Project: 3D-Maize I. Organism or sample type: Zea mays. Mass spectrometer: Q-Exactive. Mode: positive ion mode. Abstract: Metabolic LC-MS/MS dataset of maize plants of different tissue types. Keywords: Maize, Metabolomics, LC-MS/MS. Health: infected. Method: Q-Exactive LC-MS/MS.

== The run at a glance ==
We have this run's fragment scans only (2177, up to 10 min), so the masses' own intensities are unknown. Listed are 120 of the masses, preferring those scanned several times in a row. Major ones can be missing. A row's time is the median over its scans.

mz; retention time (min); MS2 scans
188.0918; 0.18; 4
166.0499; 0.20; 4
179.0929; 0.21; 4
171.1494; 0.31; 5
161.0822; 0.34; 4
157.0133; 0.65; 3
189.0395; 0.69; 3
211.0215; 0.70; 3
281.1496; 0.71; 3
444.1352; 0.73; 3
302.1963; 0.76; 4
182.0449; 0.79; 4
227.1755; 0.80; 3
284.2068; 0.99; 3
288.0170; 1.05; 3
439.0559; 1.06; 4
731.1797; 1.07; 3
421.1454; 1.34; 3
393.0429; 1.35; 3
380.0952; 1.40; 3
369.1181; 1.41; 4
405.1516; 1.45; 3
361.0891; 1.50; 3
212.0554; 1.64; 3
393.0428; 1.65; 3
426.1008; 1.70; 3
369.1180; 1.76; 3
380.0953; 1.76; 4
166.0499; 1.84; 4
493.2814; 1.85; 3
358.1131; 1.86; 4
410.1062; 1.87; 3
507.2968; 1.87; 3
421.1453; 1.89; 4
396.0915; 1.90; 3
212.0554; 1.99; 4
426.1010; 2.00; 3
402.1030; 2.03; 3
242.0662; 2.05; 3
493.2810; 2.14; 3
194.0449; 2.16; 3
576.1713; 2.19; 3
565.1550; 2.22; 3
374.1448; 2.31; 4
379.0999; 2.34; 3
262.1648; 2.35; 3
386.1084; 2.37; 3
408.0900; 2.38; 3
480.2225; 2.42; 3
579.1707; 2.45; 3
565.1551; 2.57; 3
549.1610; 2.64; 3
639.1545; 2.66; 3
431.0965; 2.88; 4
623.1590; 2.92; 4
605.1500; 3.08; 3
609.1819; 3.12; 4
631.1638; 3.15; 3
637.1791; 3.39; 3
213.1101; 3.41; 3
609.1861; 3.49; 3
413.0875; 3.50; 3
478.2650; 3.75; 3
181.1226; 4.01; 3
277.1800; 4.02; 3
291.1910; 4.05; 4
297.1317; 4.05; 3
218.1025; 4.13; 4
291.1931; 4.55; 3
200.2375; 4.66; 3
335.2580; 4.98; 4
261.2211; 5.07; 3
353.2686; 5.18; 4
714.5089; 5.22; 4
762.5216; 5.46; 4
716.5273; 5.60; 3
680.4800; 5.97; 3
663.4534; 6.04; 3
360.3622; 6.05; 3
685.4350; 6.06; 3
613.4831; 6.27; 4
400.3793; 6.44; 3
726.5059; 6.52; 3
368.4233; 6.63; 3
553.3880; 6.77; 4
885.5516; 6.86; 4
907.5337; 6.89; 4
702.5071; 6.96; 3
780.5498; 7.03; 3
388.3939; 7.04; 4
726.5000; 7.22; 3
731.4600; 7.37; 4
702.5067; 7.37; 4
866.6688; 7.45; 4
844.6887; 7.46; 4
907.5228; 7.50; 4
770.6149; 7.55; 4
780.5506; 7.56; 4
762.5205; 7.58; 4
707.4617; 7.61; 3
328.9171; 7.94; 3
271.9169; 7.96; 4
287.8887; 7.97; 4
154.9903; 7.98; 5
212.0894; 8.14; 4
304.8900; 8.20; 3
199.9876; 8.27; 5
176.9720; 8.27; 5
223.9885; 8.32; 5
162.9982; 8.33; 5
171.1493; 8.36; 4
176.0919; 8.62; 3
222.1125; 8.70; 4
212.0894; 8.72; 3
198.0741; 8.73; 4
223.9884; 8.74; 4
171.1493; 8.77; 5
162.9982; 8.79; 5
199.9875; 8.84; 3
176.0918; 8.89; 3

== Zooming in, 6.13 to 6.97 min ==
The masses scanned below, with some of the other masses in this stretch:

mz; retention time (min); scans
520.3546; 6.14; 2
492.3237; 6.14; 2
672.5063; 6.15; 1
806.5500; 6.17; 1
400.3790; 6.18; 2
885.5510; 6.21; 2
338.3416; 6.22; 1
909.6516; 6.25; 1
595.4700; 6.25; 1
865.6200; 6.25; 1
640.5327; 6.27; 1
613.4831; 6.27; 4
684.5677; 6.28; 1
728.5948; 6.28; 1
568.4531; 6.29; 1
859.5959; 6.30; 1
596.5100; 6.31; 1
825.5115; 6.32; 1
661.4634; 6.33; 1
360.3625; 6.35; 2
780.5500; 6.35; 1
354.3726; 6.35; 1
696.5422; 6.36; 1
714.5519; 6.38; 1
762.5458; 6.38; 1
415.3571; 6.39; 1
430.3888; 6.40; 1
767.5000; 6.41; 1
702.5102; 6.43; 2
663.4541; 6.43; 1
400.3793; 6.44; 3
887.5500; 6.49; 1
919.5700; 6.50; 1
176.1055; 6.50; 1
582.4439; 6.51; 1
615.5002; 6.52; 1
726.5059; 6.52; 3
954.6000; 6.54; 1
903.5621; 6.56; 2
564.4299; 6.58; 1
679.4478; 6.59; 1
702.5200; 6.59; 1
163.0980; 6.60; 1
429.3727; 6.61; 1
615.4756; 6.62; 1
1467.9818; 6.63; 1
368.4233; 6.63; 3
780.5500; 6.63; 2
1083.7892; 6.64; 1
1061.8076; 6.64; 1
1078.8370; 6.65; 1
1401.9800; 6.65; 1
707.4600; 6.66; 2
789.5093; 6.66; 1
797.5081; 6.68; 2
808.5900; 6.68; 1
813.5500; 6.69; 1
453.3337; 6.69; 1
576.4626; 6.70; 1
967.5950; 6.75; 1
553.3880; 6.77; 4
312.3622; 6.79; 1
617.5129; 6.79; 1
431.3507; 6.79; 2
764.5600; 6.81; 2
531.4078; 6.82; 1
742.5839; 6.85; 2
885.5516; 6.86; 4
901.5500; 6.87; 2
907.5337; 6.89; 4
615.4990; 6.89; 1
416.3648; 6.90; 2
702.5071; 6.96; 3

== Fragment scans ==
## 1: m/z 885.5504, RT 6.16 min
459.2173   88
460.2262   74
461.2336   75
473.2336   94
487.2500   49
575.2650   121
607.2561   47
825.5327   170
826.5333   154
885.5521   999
Best ion formula, uncertain: C55H73N4O6+. A better scan would help confirm this. Estimated probability 0.75.
Assigned peaks: 575.2650 C35H35N4O4+ | 607.2561 C35H35N4O6+ | 825.5327 C53H69N4O4+ (loss of C2H4O2) | 826.5333 C54H70N2O5+• | 885.5521 C55H73N4O6+ (precursor)

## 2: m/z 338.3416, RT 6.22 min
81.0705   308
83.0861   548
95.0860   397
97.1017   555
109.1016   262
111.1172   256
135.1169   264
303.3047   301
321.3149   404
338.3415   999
C22H44NO+; most likely C22H43NO as [M+H]+. No structure assigned. Estimated probability 0.97. Likely class: Fatty Acyls.
Assigned peaks: 81.0705 C6H9+ | 83.0861 C6H11+ | 95.0860 C7H11+ | 97.1017 C7H13+ | 109.1016 C8H13+ | 111.1172 C8H15+ | 135.1169 C10H15+ | 303.3047 C22H39+ (loss of H2O + NH3) | 321.3149 C22H41O+ (loss of NH3) | 338.3415 C22H44NO+ (precursor)

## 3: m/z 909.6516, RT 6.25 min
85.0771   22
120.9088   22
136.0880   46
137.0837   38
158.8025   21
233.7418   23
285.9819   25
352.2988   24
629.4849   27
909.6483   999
Best ion formula, uncertain: C46H94NaO15+. This ion alone may not settle the call.

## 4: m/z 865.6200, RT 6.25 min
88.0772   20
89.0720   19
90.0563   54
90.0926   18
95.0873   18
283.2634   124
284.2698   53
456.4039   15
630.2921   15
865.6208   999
Ion formula C44H90NaO14+; adduct and structure open. This ion alone may not settle the call.

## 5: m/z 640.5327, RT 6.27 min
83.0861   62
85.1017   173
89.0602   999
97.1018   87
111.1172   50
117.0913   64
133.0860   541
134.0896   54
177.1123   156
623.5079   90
Tentatively CCCCCCCCCCCCCCCCCCOCCOCCOCCOCCOCCOCCOCCOCCO or a related isomer (C34H70O9, [M+NH4]+). Estimated probability 0.63. Likely class: Organooxygen compounds.
Assigned peaks: 83.0861 C6H11+ | 85.1017 C6H13+ | 97.1018 C7H13+ | 111.1172 C8H15+ | 117.0913 C6H13O2+ | 623.5079 C34H71O9+ (loss of NH3)

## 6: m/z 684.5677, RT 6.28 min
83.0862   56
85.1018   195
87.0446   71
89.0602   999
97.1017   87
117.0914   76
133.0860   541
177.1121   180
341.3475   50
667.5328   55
Low-mass fragments fit 133.0860 C6H13O3+, 117.0914 C6H13O2+, 97.1017 C7H13+, 89.0602 C4H9O2+, 87.0446 C4H7O2+, 85.1018 C6H13+, 83.0862 C6H11+. Commonly read as 133.0860 (polyethylene glycol unit), 89.0602 (polyethylene glycol unit), though other structures fit.

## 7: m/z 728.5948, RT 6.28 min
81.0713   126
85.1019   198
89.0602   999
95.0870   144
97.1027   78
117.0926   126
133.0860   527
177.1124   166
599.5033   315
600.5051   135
Low-mass fragments fit 133.0860 C6H13O3+, 89.0602 C4H9O2+, 85.1019 C6H13+. Commonly read as 133.0860 (polyethylene glycol unit), 89.0602 (polyethylene glycol unit), though other structures fit.

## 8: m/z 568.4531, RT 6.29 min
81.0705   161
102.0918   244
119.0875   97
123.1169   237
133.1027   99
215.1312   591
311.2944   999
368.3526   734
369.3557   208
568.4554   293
Low-mass fragments fit 123.1169 C9H15+, 102.0918 C5H12NO+, 81.0705 C6H9+.

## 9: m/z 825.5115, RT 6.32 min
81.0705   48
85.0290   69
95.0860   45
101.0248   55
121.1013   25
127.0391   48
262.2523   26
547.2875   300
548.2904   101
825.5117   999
Low-mass fragments fit 127.0391 C6H7O3+, 121.1013 C9H13+, 95.0860 C7H11+, 85.0290 C4H5O2+, 81.0705 C6H9+.

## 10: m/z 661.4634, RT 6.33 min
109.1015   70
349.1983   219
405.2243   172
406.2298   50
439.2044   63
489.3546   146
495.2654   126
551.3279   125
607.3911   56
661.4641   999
Comes out with scan 5, and the two masses fit one molecule, C34H70O9, as [M+NH4]+ there and [M+K]+ here. Without that clue: Best ion formula, uncertain: C37H66NaO8+. Estimated probability 0.68.
Possible structures for C37H66O8 [M+Na]+ (probability): CCCCCCCCCCCCCCCC(=O)OCC(O)COC(=O)CC=CCC1C(O)CC(O)C1C=CC(O)CCCCC (0.24) | CCCCCC(O)C=CC1C(O)CC(O)C1CC=CCC(=O)OCC(O)COC(=O)CCCCCCCCCCCCC(C)C (0.13) | none of these (0.63)
Assigned peaks: 109.1015 C8H13+ | 349.1983 C18H30NaO5+ | 405.2243 C21H34NaO6+ | 489.3546 C28H50NaO5+ (loss of C9H16O3) | 661.4641 C37H66NaO8+ (precursor)

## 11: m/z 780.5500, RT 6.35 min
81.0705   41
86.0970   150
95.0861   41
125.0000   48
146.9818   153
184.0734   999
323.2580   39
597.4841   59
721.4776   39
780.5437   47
Probably PC 36:5, C44H78NO8P, as [M+H]+. Estimated probability 0.81.
Assigned peaks: 81.0705 C6H9+ | 86.0970 C5H12N+ | 95.0861 C7H11+ | 125.0000 C2H6O4P+ | 184.0734 C5H15NO4P+ | 597.4841 C32H70O7P+ (loss of C12H9NO)

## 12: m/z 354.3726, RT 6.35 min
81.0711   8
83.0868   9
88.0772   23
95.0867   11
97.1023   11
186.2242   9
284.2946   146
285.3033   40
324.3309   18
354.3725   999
Likely amylamine-C18:0, CCCCCCCCCCCCCCCCCC(=O)NCCCCC or a close isomer (C23H47NO, [M+H]+). Estimated probability 0.83. Likely class: Fatty Acyls.
Possible structures for C23H47NO [M+H]+ (probability): amylamine-C18:0, CCCCCCCCCCCCCCCCCC(=O)NCCCCC (0.05) | CCCCCCCCCCCCCCCCCC(=O)NCC(C)CC (in silico) (0.05) | N-(3-methylbutyl)octadecanamide, CCCCCCCCCCCCCCCCCC(=O)NCCC(C)C (0.04) | none of these (0.86)
Assigned peaks: 81.0711 C6H9+ | 95.0867 C7H11+ | 97.1023 C7H13+ | 284.2946 C18H38NO+ (loss of C5H10) | 354.3725 C23H48NO+ (precursor)

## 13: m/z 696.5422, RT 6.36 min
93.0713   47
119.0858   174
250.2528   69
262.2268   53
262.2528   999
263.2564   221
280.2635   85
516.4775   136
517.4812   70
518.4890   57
Probably HexCer 34:3;O2, C40H73NO8, as [M+H]+. A better scan would help confirm this. Estimated probability 0.84.
Assigned peaks: 119.0858 C9H11+ | 250.2528 C17H32N+ | 262.2528 C18H32N+ | 280.2635 C18H34NO+ | 516.4775 C34H62NO2+ (loss of C6H12O6)

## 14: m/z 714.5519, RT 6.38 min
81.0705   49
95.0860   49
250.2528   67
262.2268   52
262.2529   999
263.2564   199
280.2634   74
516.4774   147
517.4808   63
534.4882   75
Tentatively the lipid HexCer 34:2;O3 (C40H75NO9, [M+H]+). Estimated probability 0.52.
Assigned peaks: 81.0705 C6H9+ | 95.0860 C7H11+ | 250.2528 C17H32N+ | 262.2529 C18H32N+ | 280.2634 C18H34NO+ | 516.4774 C34H62NO2+ (loss of C6H14O7) | 534.4882 C34H64NO3+ (loss of C6H12O6)

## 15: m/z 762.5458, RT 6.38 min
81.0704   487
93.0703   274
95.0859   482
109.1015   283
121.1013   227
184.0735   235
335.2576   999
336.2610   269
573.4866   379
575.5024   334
Low-mass fragments fit 121.1013 C9H13+, 109.1015 C8H13+, 95.0859 C7H11+, 93.0703 C7H9+, 81.0704 C6H9+.

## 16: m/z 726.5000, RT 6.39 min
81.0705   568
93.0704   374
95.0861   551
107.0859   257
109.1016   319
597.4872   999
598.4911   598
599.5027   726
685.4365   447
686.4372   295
Low-mass fragments fit 109.1016 C8H13+, 107.0859 C8H11+, 95.0861 C7H11+, 93.0704 C7H9+, 81.0705 C6H9+.

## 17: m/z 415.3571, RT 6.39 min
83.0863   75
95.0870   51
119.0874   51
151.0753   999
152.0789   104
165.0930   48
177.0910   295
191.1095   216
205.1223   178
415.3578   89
Ion formula C28H47O2+; adduct and structure open. A better scan would help confirm this. Estimated probability 0.92.
Possible structures for C28H46O2 [M+H]+ (probability): CC(C)C(C)C(O)CC(C)C1CCC2C3=CC=C4CC(O)CCC4(C)C3CCC21C (0.08) | CC(CCC(O)C1CC1)C1CCC2C3CC=C4CC(C)(O)CCC4(C)C3CCC12C (0.07) | C=C(CCC(C)C1CCC2C3CC=C4CC(O)C(O)CC4(C)C3CCC12C)C(C)C (0.05) | COC1CC2C3CCC(C(C)CCC4OC4(C)C)C3(C)CCC2C2(C)CCC3CC312 (0.03) | CC(CCC(C)C(C)(C)O)C1CCC2C3=CC=C4CC(O)CCC4(C)C3CCC21C (0.03) | none of these (0.74)
Assigned peaks: 83.0863 C6H11+ | 151.0753 C9H11O2+ | 177.0910 C11H13O2+ | 205.1223 C13H17O2+ | 415.3578 C28H47O2+ (precursor)

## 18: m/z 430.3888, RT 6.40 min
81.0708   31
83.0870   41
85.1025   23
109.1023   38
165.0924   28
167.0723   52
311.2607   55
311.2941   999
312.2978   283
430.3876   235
Ranked ion formulas (unconfirmed): C25H52NO4+ 0.11.

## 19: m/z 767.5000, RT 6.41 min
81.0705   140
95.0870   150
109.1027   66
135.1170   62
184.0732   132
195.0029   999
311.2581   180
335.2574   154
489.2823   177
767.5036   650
Low-mass fragments fit 135.1170 C10H15+, 81.0705 C6H9+.

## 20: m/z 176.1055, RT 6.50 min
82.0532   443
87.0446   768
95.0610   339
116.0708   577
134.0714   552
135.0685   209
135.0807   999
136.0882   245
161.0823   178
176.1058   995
Low-mass fragments fit 161.0823 C8H9N4+, 135.0807 C9H11O+, 134.0714 C7H8N3+.

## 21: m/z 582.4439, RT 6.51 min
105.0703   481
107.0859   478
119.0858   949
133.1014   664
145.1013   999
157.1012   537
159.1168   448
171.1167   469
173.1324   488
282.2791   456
Ranked ion formulas (unconfirmed): C37H61NO2P+ 0.13. Low-mass fragments fit 173.1324 C13H17+, 171.1167 C13H15+, 159.1168 C12H15+, 157.1012 C12H13+, 145.1013 C11H13+, 133.1014 C10H13+, 119.0858 C9H11+, 107.0859 C8H11+, 105.0703 C8H9+.

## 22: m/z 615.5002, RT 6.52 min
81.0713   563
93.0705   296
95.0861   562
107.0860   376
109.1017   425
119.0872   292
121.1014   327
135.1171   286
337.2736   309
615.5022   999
Ion formula C39H67O5+; adduct and structure open. Estimated probability 0.99. Likely class: Glycerolipids.
Assigned peaks: 93.0705 C7H9+ | 95.0861 C7H11+ | 107.0860 C8H11+ | 109.1017 C8H13+ | 121.1014 C9H13+ | 135.1171 C10H15+ | 337.2736 C21H37O3+ | 615.5022 C39H67O5+ (precursor)

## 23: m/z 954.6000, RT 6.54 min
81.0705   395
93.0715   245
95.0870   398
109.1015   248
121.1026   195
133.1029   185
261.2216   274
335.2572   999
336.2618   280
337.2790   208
Low-mass fragments fit 109.1015 C8H13+, 81.0705 C6H9+.

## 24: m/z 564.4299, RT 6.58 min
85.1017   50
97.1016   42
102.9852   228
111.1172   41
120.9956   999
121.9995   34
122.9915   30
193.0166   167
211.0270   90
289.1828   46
C30H62NO6S+; most likely C30H58O6S as [M+NH4]+. No structure assigned. Estimated probability 0.82.
Possible structures for C30H58O6S [M+NH4]+ (probability): Propanoic acid, 3,3'-sulfonylbis-, didodecyl ester, CCCCCCCCCCCCOC(=O)CCS(=O)(=O)CCC(=O)OCCCCCCCCCCCC (0.46) | none of these (0.54)
Assigned peaks: 85.1017 C6H13+ | 97.1016 C7H13+ | 102.9852 C3H3O2S+ | 111.1172 C8H15+ | 120.9956 C3H5O3S+ | 193.0166 C6H9O5S+ | 211.0270 C6H11O6S+

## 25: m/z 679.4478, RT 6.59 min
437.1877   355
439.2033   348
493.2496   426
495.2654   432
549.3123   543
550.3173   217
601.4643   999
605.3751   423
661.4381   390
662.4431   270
Best ion formula, uncertain: C42H64O5P+. A better scan would help confirm this. Estimated probability 0.72.
Assigned peaks: 437.1877 C26H30O4P+ | 439.2033 C26H32O4P+ | 493.2496 C30H38O4P+ (loss of C12H26O) | 495.2654 C30H40O4P+ (loss of C12H24O) | 549.3123 C34H46O4P+ (loss of C8H18O) | 605.3751 C38H54O4P+ (loss of C4H10O) | 661.4381 C42H62O4P+ (loss of H2O)

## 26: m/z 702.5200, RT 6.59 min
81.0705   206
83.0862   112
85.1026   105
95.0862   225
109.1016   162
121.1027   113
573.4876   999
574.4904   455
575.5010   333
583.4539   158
Low-mass fragments fit 109.1016 C8H13+, 95.0862 C7H11+, 83.0862 C6H11+, 81.0705 C6H9+.

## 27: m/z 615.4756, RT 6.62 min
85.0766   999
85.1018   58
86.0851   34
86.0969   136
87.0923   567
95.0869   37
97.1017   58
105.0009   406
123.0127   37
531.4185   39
Low-mass fragments fit 97.1017 C7H13+, 87.0923 C4H11N2+, 86.0969 C5H12N+, 85.1018 C6H13+, 85.0766 C4H9N2+.

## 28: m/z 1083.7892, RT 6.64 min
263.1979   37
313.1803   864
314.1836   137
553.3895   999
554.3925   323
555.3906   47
Best ion formula, uncertain: C60H116NaO10S2+. This ion alone may not settle the call. Some main peaks are unassigned, so the spectrum may be mixed.

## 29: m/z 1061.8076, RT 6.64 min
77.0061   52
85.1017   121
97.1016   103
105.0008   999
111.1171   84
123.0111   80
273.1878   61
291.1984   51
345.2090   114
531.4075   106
Best ion formula, uncertain: C60H117O10S2+. Estimated probability 0.58.
Assigned peaks: 77.0061 C2H5OS+ | 85.1017 C6H13+ | 97.1016 C7H13+ | 105.0008 C3H5O2S+ | 111.1171 C8H15+ | 123.0111 C3H7O3S+ | 273.1878 C15H29O2S+ | 291.1984 C15H31O3S+ | 345.2090 C18H33O4S+

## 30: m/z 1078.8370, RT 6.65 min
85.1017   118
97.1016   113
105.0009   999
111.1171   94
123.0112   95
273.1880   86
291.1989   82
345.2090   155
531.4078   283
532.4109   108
Likely CCCCCCCCCCCCOC(=O)CCSCCC(=O)OCCCCCCC(O)CCCCC or a close isomer (C30H58O5S, [2M+NH4]+). This ion alone may not settle the call. Estimated probability 0.81.
Assigned peaks: 85.1017 C6H13+ | 97.1016 C7H13+ | 105.0009 C3H5O2S+ | 111.1171 C8H15+ | 123.0112 C3H7O3S+ | 273.1880 C15H29O2S+ | 291.1989 C15H31O3S+ | 345.2090 C18H33O4S+

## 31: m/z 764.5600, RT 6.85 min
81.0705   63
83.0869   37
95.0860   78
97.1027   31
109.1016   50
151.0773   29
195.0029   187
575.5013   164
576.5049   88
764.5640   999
Low-mass fragments fit 109.1016 C8H13+, 95.0860 C7H11+, 81.0705 C6H9+.

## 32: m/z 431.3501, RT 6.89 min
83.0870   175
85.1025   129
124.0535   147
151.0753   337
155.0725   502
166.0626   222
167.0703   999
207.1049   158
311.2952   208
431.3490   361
Best ion formula, uncertain: C28H47O3+. A better scan would help confirm this.

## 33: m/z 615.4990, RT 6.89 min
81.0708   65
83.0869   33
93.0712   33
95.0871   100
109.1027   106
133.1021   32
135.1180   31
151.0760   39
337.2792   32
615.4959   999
Low-mass fragments fit 151.0760 C9H11O2+, 133.1021 C10H13+.

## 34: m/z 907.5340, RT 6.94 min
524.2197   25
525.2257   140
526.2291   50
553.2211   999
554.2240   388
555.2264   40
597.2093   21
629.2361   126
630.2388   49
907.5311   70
Best ion formula, uncertain: C55H72N4NaO6+. Estimated probability 0.51.
Possible structures for C55H72N4O6 [M+Na]+ (probability): Pheophytin-b, C=Cc1c(C)c2cc3nc(c4c5[nH]c(cc6nc(cc1[nH]2)C(C=O)=C6CC)c(C)c5C(=O)C4C(=O)OC)C(CCC(=O)OCC=C(C)CCCC(C)CCCC(C)CCCC(C)C)C3C (0.13) | none of these (0.87)
Assigned peaks: 553.2211 C33H30N4NaO3+ | 629.2361 C35H34N4NaO6+ | 907.5311 C55H72N4NaO6+ (precursor)

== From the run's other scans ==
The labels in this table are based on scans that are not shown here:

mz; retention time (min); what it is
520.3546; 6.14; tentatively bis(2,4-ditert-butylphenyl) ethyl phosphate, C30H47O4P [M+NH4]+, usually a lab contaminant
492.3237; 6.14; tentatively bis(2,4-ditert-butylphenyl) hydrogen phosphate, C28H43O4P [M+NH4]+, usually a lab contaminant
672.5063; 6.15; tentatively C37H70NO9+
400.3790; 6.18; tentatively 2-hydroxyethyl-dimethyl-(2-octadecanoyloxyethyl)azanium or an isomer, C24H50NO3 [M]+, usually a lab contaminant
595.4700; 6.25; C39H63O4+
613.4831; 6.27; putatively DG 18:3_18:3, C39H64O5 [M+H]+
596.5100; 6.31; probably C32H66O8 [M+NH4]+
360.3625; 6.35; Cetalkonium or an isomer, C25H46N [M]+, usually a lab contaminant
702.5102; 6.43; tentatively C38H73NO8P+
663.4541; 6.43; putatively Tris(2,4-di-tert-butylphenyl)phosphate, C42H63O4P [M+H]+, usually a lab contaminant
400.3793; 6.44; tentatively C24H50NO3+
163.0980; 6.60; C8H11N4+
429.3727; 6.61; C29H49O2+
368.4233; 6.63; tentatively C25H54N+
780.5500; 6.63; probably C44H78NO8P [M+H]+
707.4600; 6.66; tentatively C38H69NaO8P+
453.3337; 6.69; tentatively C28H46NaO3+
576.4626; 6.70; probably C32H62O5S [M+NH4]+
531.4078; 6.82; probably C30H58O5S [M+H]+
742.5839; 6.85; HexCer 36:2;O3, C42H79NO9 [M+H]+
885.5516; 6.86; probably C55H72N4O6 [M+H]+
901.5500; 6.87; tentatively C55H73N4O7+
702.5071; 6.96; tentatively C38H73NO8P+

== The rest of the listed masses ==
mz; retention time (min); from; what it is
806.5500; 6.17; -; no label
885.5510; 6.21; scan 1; tentatively C55H73N4O6+
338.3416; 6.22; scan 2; probably C22H43NO [M+H]+
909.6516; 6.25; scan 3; tentatively C46H94NaO15+
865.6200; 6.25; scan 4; probably C44H90NaO14+
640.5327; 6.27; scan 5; tentatively CCCCCCCCCCCCCCCCCCOCCOCCOCCOCCOCCOCCOCCOCCO or an isomer, C34H70O9 [M+NH4]+, usually a lab contaminant
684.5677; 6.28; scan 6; no label
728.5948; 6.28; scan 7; no label
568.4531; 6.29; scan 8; no label
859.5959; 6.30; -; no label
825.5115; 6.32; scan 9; no label
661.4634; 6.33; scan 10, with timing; tentatively C37H66NaO8+, though it may just be [M+K]+ of the molecule that gives 640.5327 (tentatively CCCCCCCCCCCCCCCCCCOCCOCCOCCOCCOCCOCCOCCOCCO or an isomer), usually a lab contaminant
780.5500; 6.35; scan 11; likely PC 36:5, C44H78NO8P [M+H]+
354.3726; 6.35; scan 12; likely amylamine-C18:0 or an isomer, C23H47NO [M+H]+
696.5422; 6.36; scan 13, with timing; likely HexCer 34:3;O2, C40H73NO8 [M+H]+, though it may just be [M+H-H2O]+ of the molecule that gives 714.5519 (tentatively HexCer 34:2;O3)
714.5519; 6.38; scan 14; tentatively HexCer 34:2;O3, C40H75NO9 [M+H]+
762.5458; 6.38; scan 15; no label
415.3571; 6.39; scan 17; probably C28H47O2+
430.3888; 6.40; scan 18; no label
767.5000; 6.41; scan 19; no label
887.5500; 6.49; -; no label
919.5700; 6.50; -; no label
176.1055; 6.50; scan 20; no label
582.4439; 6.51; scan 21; no label
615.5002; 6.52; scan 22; C39H67O5+
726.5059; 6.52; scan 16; no label
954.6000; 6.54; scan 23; no label
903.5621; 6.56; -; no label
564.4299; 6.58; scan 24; probably C30H58O6S [M+NH4]+
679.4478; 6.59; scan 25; tentatively C42H64O5P+
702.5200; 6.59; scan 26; no label
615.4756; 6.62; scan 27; no label
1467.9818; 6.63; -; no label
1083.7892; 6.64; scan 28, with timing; probably [2M+Na]+ of the molecule that gives 1078.8370 (likely CCCCCCCCCCCCOC(=O)CCSCCC(=O)OCCCCCCC(O)CCCCC or an isomer), usually a lab contaminant
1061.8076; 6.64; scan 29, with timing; probably [2M+H]+ of the molecule that gives 1078.8370 (likely CCCCCCCCCCCCOC(=O)CCSCCC(=O)OCCCCCCC(O)CCCCC or an isomer), usually a lab contaminant
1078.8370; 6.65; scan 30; likely CCCCCCCCCCCCOC(=O)CCSCCC(=O)OCCCCCCC(O)CCCCC or an isomer, C30H58O5S [2M+NH4]+, usually a lab contaminant
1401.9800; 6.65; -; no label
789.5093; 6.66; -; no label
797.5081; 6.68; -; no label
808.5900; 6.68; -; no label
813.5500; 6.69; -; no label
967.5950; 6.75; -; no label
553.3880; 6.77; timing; probably [M+Na]+ of the molecule that gives 531.4078 (C30H58O5S)
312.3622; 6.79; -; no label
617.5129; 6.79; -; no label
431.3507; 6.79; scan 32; tentatively C28H47O3+
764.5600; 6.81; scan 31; no label
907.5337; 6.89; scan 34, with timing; probably [M+Na]+ of the molecule that gives 885.5516 (C55H72N4O6)
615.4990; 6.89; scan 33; no label
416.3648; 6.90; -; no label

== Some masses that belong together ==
- At 6.65 min, 3 masses probably come from one molecule, likely CCCCCCCCCCCCOC(=O)CCSCCC(=O)OCCCCCCC(O)CCCCC or an isomer (C30H58O5S), usually a lab contaminant: 1078.8370 [2M+NH4]+, 1061.8076 [2M+H]+ and 1083.7892 [2M+Na]+.
- At 6.82 min, 2 masses probably come from one molecule, C30H58O5S: 531.4078 [M+H]+ and 553.3880 [M+Na]+.
- At 6.86 min, 2 masses probably come from one molecule, C55H72N4O6: 885.5516 [M+H]+ and 907.5337 [M+Na]+.